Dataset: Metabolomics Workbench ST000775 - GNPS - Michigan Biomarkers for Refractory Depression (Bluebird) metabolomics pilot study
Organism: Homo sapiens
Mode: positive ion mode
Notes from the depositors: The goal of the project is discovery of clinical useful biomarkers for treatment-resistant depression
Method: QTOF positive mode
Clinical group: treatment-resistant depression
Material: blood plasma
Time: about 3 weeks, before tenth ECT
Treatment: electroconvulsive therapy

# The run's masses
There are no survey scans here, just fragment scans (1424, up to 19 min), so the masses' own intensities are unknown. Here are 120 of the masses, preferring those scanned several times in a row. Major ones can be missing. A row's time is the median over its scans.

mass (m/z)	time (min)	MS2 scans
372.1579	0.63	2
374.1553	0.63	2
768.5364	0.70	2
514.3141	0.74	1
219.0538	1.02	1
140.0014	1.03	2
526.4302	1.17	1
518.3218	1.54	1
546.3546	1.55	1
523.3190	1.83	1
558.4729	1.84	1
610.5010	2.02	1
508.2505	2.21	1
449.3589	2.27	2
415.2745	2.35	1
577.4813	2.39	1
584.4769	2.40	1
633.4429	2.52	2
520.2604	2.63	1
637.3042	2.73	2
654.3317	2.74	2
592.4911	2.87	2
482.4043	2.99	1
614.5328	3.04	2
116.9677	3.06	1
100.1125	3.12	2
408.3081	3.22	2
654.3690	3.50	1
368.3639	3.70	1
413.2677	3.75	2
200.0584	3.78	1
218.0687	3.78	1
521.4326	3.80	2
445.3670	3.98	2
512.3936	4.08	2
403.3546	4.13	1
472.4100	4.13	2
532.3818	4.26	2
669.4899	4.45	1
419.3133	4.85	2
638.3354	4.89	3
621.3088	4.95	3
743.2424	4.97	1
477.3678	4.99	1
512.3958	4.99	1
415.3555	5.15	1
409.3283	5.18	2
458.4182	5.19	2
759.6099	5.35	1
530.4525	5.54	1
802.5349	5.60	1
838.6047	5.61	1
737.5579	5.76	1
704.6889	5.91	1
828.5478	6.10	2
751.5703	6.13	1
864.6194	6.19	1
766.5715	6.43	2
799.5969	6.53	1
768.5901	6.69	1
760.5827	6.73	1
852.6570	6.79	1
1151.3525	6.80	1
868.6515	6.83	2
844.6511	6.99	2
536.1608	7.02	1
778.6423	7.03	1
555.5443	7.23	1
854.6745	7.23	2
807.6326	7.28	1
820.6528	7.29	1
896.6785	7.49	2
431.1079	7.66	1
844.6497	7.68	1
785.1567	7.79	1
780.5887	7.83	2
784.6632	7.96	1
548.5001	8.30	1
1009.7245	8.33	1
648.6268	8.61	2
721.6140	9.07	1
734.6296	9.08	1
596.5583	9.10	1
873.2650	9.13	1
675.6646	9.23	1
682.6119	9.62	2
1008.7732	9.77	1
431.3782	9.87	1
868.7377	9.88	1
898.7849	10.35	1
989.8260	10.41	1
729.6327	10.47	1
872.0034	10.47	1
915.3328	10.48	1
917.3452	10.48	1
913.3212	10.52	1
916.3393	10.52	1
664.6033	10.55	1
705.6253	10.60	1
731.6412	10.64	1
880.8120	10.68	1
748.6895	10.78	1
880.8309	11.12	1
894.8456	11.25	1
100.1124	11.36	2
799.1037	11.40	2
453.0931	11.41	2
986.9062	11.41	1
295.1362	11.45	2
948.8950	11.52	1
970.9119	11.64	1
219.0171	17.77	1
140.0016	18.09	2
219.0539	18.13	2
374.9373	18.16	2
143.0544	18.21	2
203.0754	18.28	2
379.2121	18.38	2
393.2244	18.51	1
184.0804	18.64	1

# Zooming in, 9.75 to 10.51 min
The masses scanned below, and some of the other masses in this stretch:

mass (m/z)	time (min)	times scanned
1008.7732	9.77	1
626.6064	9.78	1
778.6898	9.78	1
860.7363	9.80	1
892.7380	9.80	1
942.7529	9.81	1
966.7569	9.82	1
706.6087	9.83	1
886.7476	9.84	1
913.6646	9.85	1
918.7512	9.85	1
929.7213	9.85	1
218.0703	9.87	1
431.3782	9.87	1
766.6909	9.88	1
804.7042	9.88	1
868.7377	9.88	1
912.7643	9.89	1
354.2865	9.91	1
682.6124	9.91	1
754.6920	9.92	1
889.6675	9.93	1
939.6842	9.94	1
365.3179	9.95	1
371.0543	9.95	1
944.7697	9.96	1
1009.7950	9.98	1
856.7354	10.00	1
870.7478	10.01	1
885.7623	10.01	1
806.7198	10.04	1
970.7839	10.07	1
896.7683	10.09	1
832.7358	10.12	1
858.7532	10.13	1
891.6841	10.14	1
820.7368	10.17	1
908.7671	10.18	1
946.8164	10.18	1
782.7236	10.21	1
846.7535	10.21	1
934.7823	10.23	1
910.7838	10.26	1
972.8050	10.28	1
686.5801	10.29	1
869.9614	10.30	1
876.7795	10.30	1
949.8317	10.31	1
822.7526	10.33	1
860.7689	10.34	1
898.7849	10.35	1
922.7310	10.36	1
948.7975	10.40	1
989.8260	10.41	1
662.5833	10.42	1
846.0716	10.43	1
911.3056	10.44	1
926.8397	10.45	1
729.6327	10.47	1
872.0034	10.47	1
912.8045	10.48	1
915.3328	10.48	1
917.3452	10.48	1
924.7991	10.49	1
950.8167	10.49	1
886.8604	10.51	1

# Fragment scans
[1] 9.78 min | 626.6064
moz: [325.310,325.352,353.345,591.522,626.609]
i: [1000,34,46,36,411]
The ion is C39H80NO4+. Estimated probability 0.94. Class: Fatty Acyls.
Peak assignments:
  m/z 325.310 C21H41O2+
  m/z 626.609 precursor
Structure candidates for C39H76O4 [M+NH4]+, most likely first:
  2-octadecanoyloxypropyl octadecanoate, CCCCCCCCCCCCCCCCCC(=O)OCC(C)OC(=O)CCCCCCCCCCCCCCCCC, p=0.12
  not listed, p=0.88

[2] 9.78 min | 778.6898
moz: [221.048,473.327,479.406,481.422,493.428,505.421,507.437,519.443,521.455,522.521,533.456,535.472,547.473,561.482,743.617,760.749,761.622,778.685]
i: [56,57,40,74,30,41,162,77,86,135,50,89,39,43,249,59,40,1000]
Level 4: C48H92NO6+.
Peak assignments:
  m/z 493.428 C31H57O4+
  m/z 519.443 C33H59O4+
  m/z 521.455 C33H61O4+
  m/z 533.456 C34H61O4+
  m/z 535.472 C34H63O4+
  m/z 547.473 C35H63O4+
  m/z 778.685 precursor

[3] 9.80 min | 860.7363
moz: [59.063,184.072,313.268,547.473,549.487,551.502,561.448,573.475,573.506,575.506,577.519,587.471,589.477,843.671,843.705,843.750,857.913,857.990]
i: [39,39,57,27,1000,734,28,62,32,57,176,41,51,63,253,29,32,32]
Ion C53H98NO7+, likely [M+NH4]+ of C53H94O7; structure open. Estimated probability 0.97.
Peak assignments:
  m/z 549.487 C35H65O4+
  m/z 551.502 C35H67O4+
  m/z 573.475 C33H65O7+
  m/z 575.506 C37H67O4+
  m/z 577.519 C37H69O4+
  m/z 587.471 C37H63O5+
  m/z 843.705 C53H95O7+ (loss of NH3)

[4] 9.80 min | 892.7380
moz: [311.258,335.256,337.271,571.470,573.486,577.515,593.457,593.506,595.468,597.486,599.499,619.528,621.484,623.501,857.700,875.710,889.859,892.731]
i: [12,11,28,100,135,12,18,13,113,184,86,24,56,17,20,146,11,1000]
Lipid: TG 54:8 (C57H94O6, [M+NH4]+).
Peak assignments:
  m/z 311.258 C19H35O3+
  m/z 571.470 C37H63O4+
  m/z 573.486 C37H65O4+
  m/z 593.457 C39H61O4+
  m/z 597.486 C39H65O4+
  m/z 619.528 C39H71O5+
  m/z 623.501 C41H67O4+
  m/z 857.700 C57H93O5+ (loss of H2O + NH3)
  m/z 875.710 C57H95O6+ (loss of NH3)
  m/z 892.731 precursor

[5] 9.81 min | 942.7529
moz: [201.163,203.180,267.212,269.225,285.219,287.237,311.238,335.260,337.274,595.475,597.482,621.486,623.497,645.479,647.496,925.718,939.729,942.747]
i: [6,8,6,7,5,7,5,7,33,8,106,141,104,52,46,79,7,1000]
Precursor ion composition C61H100NO6+; no structure assigned.
Peak assignments:
  m/z 203.180 C15H23+
  m/z 267.212 C20H27+
  m/z 269.225 C20H29+
  m/z 287.237 C20H31O+
  m/z 335.260 C21H35O3+
  m/z 337.274 C21H37O3+
  m/z 595.475 C39H63O4+
  m/z 621.486 C41H65O4+
  m/z 645.479 C42H63NO4+•
  m/z 647.496 C42H65NO4+•
  m/z 942.747 precursor

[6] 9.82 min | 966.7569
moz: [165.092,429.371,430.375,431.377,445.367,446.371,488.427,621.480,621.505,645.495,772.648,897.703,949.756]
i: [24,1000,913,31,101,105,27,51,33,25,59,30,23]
Ion C63H100NO6+, likely [M+NH4]+ of C63H96O6; structure open. Estimated probability 0.79.
Peak assignments:
  m/z 429.371 C29H49O2+
  m/z 445.367 C29H49O3+
  m/z 772.648 C48H86NO6+

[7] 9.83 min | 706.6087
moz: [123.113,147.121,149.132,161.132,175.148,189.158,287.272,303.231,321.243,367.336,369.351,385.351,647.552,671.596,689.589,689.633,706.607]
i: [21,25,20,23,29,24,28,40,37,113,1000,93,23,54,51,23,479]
Lipid CE 20:4;O (C47H76O3, [M+NH4]+); chains and positions are not fixed. Estimated probability 0.96.
Peak assignments:
  m/z 303.231 C20H31O2+
  m/z 367.336 C27H43+
  m/z 369.351 C27H45+
  m/z 689.589 C47H77O3+ (loss of NH3)
  m/z 706.607 precursor

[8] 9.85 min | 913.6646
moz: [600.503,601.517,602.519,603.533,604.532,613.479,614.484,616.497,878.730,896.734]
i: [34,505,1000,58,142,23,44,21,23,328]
Elutes with scan 4, and together they fit one molecule, C57H94O6, as [M+NH4]+ there and [M+K]+ here. That would make the ion C57H94KO6+.
Peak assignments:
  m/z 601.517 C39H69O4+
  m/z 602.519 C41H71K+•
  m/z 603.533 C39H71O4+
  m/z 604.532 C41H73K+•

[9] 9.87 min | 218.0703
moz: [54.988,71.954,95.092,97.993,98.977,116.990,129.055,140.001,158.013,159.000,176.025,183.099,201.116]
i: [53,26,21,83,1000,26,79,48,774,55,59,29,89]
Likely calcium adduct ion: CaC7H16NO4+. Estimated probability 0.62.

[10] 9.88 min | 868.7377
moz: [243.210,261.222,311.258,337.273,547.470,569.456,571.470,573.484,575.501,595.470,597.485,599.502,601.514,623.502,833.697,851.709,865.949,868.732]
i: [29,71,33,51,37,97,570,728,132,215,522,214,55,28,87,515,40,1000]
Lipid: TG 52:6 (C55H94O6, [M+NH4]+).
Peak assignments:
  m/z 243.210 C18H27+
  m/z 261.222 C18H29O+
  m/z 311.258 C19H35O3+
  m/z 337.273 C21H37O3+
  m/z 547.470 C35H63O4+
  m/z 569.456 C37H61O4+
  m/z 571.470 C37H63O4+
  m/z 575.501 C37H67O4+
  m/z 595.470 C39H63O4+
  m/z 597.485 C39H65O4+
  m/z 599.502 C39H67O4+
  m/z 851.709 C55H95O6+ (loss of NH3)
  m/z 868.732 precursor

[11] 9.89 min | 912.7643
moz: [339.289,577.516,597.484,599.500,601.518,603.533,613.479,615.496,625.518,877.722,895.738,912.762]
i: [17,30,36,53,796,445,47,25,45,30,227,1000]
Best ion formula, uncertain: C57H102NO7+.
Peak assignments:
  m/z 601.518 C39H69O4+
  m/z 603.533 C39H71O4+
  m/z 625.518 C41H69O4+
  m/z 895.738 C57H99O7+ (loss of NH3)
  m/z 912.762 precursor

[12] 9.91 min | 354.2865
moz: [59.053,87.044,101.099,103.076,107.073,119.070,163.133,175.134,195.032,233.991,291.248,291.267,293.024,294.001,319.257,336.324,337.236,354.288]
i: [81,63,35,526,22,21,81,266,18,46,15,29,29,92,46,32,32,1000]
Ion C17H40NO6+, likely [M+NH4]+ of C17H36O6; structure open. Estimated probability 0.82. Class: Organooxygen compounds.
Peak assignments:
  m/z 87.044 C4H7O2+
  m/z 103.076 C5H11O2+
  m/z 119.070 C5H11O3+
  m/z 163.133 C8H19O3+
  m/z 175.134 C9H19O3+
  m/z 354.288 precursor
Structure candidates for C17H36O6 [M+NH4]+, most likely first:
  CCCCOCCOCCOCOCCOCCOCCCC, p=0.36
  not listed, p=0.64

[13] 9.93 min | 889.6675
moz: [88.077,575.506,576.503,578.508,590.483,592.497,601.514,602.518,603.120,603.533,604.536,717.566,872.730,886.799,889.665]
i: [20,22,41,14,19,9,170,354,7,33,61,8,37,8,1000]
Appears at about the same time as scan 10, and the two masses fit one molecule, C55H94O6, as [M+NH4]+ there and [M+K]+ here. That would make the ion C55H94KO6+.
Peak assignments:
  m/z 575.506 C37H67O4+
  m/z 576.503 C39H69K+•
  m/z 601.514 C41H70K+
  m/z 602.518 C41H71K+•
  m/z 603.533 C39H71O4+
  m/z 604.536 C41H73K+•
  m/z 889.665 precursor

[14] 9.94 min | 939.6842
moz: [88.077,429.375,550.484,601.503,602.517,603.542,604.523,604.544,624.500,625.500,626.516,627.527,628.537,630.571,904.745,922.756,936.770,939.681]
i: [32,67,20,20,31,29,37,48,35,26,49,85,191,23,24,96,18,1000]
Best ion formula, uncertain: C59H96KO6+.
Peak assignments:
  m/z 429.375 C29H49O2+
  m/z 601.503 C42H65O2+
  m/z 602.517 C41H71K+•
  m/z 604.544 C39H72O4+•
  m/z 626.516 C43H71K+•
  m/z 627.527 C43H72K+
  m/z 628.537 C43H73K+•
  m/z 939.681 precursor

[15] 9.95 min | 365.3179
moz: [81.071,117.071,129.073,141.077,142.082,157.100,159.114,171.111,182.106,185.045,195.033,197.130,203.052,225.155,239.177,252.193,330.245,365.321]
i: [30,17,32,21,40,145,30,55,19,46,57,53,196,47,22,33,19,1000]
Fragments with one fitting formula: 141.077 C5H9N4O+. No confident formula. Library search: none.

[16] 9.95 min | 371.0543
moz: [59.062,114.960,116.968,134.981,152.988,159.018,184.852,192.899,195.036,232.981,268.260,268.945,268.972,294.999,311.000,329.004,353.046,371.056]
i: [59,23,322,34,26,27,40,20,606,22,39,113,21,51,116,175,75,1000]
Reads as metal adduct ion. Estimated probability 0.78.

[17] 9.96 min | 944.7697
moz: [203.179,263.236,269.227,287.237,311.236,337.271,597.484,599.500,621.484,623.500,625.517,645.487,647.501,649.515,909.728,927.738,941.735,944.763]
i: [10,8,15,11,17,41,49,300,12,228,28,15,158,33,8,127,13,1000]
The ion is best explained as C61H102NO6+.
Peak assignments:
  m/z 269.227 C20H29+
  m/z 311.236 C22H31O+
  m/z 625.517 C41H69O4+
  m/z 645.487 C43H65O4+
  m/z 647.501 C43H67O4+
  m/z 944.763 precursor

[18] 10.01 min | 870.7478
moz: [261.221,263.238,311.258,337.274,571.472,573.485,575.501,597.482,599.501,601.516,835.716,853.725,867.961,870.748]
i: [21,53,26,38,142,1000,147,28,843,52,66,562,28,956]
[M+NH4]+ of TG 52:5, C55H96O6 (rule-based lipid annotation).
Peak assignments:
  m/z 263.238 C18H31O+
  m/z 571.472 C37H63O4+
  m/z 575.501 C37H67O4+
  m/z 599.501 C39H67O4+
  m/z 835.716 C55H95O5+ (loss of H2O + NH3)
  m/z 853.725 C55H97O6+ (loss of NH3)
  m/z 870.748 precursor

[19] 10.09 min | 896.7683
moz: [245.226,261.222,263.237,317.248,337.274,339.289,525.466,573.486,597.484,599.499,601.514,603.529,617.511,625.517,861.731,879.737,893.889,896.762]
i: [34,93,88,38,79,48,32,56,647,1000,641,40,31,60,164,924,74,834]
Precursor ion composition C57H102NO6+; no structure assigned.
Peak assignments:
  m/z 261.222 C18H29O+
  m/z 263.237 C18H31O+
  m/z 337.274 C21H37O3+
  m/z 339.289 C21H39O3+
  m/z 573.486 C37H65O4+
  m/z 625.517 C41H69O4+
  m/z 861.731 C57H97O5+ (loss of H2O + NH3)
  m/z 896.762 precursor

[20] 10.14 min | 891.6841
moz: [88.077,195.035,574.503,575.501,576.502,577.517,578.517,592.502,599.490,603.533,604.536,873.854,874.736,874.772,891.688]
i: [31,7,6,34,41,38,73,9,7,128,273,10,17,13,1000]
Best ion formula, uncertain: C55H96KO6+.
Peak assignments:
  m/z 575.501 C37H67O4+
  m/z 576.502 C39H69K+•
  m/z 577.517 C37H69O4+
  m/z 578.517 C39H71K+•
  m/z 603.533 C39H71O4+
  m/z 604.536 C41H73K+•
  m/z 891.688 precursor

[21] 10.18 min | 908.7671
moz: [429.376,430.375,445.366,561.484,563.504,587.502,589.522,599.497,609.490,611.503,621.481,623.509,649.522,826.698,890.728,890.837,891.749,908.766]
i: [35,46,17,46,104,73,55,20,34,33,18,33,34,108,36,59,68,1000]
Best ion formula, uncertain: C58H102NO6+. Estimated probability 0.83. Class: Glycerolipids.
Peak assignments:
  m/z 429.376 C29H49O2+
  m/z 445.366 C29H49O3+
  m/z 563.504 C36H67O4+
  m/z 587.502 C38H67O4+
  m/z 589.522 C38H69O4+
  m/z 609.490 C40H65O4+
  m/z 611.503 C40H67O4+
  m/z 623.509 C41H67O4+
  m/z 649.522 C43H69O4+
  m/z 826.698 C52H92NO6+ (loss of C6H10)
  m/z 891.749 C58H99O6+ (loss of NH3)
  m/z 908.766 precursor

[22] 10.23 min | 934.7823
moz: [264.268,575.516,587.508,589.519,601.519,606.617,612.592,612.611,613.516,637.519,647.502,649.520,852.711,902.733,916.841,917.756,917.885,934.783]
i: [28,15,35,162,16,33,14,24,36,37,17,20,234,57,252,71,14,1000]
The ion is C60H104NO6+. Estimated probability 0.99. Class: Glycerolipids.
Peak assignments:
  m/z 264.268 C18H34N+
  m/z 589.519 C38H69O4+
  m/z 601.519 C39H69O4+
  m/z 606.617 C40H80NO2+
  m/z 612.592 C38H78NO4+
  m/z 612.611 C42H78NO+
  m/z 637.519 C42H69O4+
  m/z 647.502 C43H67O4+
  m/z 649.520 C43H69O4+
  m/z 852.711 C54H94NO6+ (loss of C6H10)
  m/z 902.733 C59H98O6+•
  m/z 917.756 C60H101O6+ (loss of NH3)
  m/z 934.783 precursor

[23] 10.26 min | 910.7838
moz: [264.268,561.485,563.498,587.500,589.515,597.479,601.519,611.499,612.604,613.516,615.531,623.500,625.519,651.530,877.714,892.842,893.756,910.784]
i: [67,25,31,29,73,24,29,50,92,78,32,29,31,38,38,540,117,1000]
The ion is C58H104NO6+. A better scan would help confirm this.

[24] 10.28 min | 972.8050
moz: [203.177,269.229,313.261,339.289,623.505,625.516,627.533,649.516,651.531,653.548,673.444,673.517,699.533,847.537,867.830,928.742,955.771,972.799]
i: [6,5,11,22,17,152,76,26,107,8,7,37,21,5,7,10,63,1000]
[M+NH4]+ of TG 60:10, C63H102O6 (rule-based lipid annotation). Sum composition; the individual chains are not resolved.
Peak assignments:
  m/z 339.289 C21H39O3+
  m/z 623.505 C41H67O4+
  m/z 625.516 C41H69O4+
  m/z 627.533 C41H71O4+
  m/z 649.516 C43H69O4+
  m/z 653.548 C43H73O4+
  m/z 673.517 C45H69O4+
  m/z 699.533 C47H71O4+
  m/z 928.742 C60H98NO6+ (loss of C3H8)
  m/z 955.771 C63H103O6+ (loss of NH3)
  m/z 972.799 precursor

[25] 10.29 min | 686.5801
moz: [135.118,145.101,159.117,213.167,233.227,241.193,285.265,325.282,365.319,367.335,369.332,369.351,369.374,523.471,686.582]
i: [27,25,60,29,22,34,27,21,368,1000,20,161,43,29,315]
Ion C47H76NO2+, likely [M+NH4]+ of C47H72O2; structure open. Estimated probability 0.93.
Peak assignments:
  m/z 159.117 C12H15+
  m/z 365.319 C27H41+
  m/z 367.335 C27H43+
  m/z 369.351 C27H45+
  m/z 369.374 C24H49O2+
  m/z 686.582 precursor
Structure candidates for C47H72O2 [M+NH4]+, most likely first:
  CC(C=CC1=C(C)CCCC1(C)C)=CC=CC(C)=CC(=O)OC1CCC2(C)C(=CCC3C4CC(C(C)CCCC(C)C)CC4(C)CCC32)C1, p=0.13
  CC(C=CC1=C(C)CCCC1(C)C)=CC=CC(C)=CC(=O)OC1CCC2(C)C(=CCC3C2CCC2(C)C(C(C)CCCC(C)C)CCC32)C1, p=0.08
  not listed, p=0.79

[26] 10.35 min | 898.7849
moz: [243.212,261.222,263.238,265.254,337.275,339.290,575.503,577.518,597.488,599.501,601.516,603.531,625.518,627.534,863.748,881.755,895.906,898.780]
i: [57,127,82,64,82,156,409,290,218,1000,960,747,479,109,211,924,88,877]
[M+NH4]+ of TG 54:5, C57H100O6 (rule-based lipid annotation).
Peak assignments:
  m/z 243.212 C18H27+
  m/z 261.222 C18H29O+
  m/z 263.238 C18H31O+
  m/z 265.254 C18H33O+
  m/z 337.275 C21H37O3+
  m/z 339.290 C21H39O3+
  m/z 575.503 C37H67O4+
  m/z 577.518 C37H69O4+
  m/z 597.488 C39H65O4+
  m/z 599.501 C39H67O4+
  m/z 625.518 C41H69O4+
  m/z 627.534 C41H71O4+
  m/z 863.748 C57H99O5+ (loss of H2O + NH3)
  m/z 881.755 C57H101O6+ (loss of NH3)
  m/z 898.780 precursor

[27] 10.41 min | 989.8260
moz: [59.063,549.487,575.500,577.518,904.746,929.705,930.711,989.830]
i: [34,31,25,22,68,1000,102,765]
The ion is C63H109N2O6+. This ion alone may not settle the call. Much of the strong signal is not assigned to this ion.

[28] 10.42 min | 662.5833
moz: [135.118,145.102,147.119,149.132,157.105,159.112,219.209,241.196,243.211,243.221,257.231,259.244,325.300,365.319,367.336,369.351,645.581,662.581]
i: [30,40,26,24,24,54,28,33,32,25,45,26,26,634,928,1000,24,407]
Fragments are those of a cholesteryl ester. Mass fits CE 18:4, C45H72O2, as [M+NH4]+.
Peak assignments:
  m/z 365.319 C27H41+
  m/z 367.336 C27H43+
  m/z 369.351 C27H45+
  m/z 662.581 precursor

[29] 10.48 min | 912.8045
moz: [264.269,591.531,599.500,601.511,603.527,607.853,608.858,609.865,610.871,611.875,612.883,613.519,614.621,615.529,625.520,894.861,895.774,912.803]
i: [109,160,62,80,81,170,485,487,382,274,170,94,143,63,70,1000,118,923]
Best ion formula, uncertain: C58H106NO6+. A better scan would help confirm this. Much of the strong signal is not assigned to this ion.

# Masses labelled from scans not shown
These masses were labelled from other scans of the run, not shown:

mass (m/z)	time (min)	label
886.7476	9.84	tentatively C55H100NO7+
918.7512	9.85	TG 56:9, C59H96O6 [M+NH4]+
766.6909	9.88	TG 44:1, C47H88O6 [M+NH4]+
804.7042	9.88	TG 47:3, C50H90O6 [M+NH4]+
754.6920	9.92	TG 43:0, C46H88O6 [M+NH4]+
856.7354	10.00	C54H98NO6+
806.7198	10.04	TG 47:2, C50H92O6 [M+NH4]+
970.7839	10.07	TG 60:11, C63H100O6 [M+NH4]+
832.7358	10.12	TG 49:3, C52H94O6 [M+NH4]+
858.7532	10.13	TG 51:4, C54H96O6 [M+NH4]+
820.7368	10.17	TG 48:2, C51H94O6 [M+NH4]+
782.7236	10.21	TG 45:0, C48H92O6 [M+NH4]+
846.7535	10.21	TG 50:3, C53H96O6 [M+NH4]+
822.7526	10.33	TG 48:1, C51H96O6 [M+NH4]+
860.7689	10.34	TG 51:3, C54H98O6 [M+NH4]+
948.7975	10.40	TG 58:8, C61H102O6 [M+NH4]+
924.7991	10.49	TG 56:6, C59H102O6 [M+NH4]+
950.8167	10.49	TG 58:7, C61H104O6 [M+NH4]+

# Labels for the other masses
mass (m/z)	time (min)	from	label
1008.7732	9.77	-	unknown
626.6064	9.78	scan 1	C39H80NO4+
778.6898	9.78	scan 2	C48H92NO6+
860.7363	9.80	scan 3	probably C53H94O7 [M+NH4]+
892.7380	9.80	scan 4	TG 54:8, C57H94O6 [M+NH4]+
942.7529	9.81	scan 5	C61H100NO6+
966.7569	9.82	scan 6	probably C63H96O6 [M+NH4]+
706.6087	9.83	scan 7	CE 20:4;O, C47H76O3 [M+NH4]+
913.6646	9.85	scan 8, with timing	probably [M+K]+ of the molecule that gives 892.7380 (TG 54:8)
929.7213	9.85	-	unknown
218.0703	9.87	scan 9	probably a calcium adduct ion
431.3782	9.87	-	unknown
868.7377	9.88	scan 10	TG 52:6, C55H94O6 [M+NH4]+
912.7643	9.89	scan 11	tentatively C57H102NO7+
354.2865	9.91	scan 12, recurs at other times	probably C17H36O6 [M+NH4]+ (perhaps background, or a peak's tail)
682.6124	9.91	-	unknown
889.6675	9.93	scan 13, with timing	probably [M+K]+ of the molecule that gives 868.7377 (TG 52:6)
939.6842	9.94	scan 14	tentatively C59H96KO6+
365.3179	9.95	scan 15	unknown
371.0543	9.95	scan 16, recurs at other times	probably a metal adduct ion (perhaps background, or a peak's tail)
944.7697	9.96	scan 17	C61H102NO6+
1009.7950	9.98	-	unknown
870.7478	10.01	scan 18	TG 52:5, C55H96O6 [M+NH4]+
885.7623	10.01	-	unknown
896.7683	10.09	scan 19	C57H102NO6+
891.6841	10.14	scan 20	tentatively C55H96KO6+
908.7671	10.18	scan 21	tentatively C58H102NO6+
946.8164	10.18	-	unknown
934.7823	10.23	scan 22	C60H104NO6+
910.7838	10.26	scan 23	probably C58H104NO6+
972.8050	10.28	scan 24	TG 60:10, C63H102O6 [M+NH4]+
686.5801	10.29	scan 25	probably C47H72O2 [M+NH4]+
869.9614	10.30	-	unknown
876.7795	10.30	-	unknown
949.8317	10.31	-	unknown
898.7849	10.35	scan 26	TG 54:5, C57H100O6 [M+NH4]+
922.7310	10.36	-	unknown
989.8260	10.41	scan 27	probably C63H109N2O6+ (the spectrum may be mixed)
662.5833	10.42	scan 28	CE 18:4, C45H72O2 [M+NH4]+
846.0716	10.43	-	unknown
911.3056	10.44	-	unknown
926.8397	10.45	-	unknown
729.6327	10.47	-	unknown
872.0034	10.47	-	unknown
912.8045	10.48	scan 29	tentatively C58H106NO6+ (the spectrum may be mixed)
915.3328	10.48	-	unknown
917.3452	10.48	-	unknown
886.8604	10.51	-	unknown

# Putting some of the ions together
- At 9.80 min, 2 masses probably come from one molecule, TG 54:8 (C57H94O6): 892.7380 [M+NH4]+ and 913.6646 [M+K]+.
- At 9.88 min, 2 masses probably come from one molecule, TG 52:6 (C55H94O6): 868.7377 [M+NH4]+ and 889.6675 [M+K]+.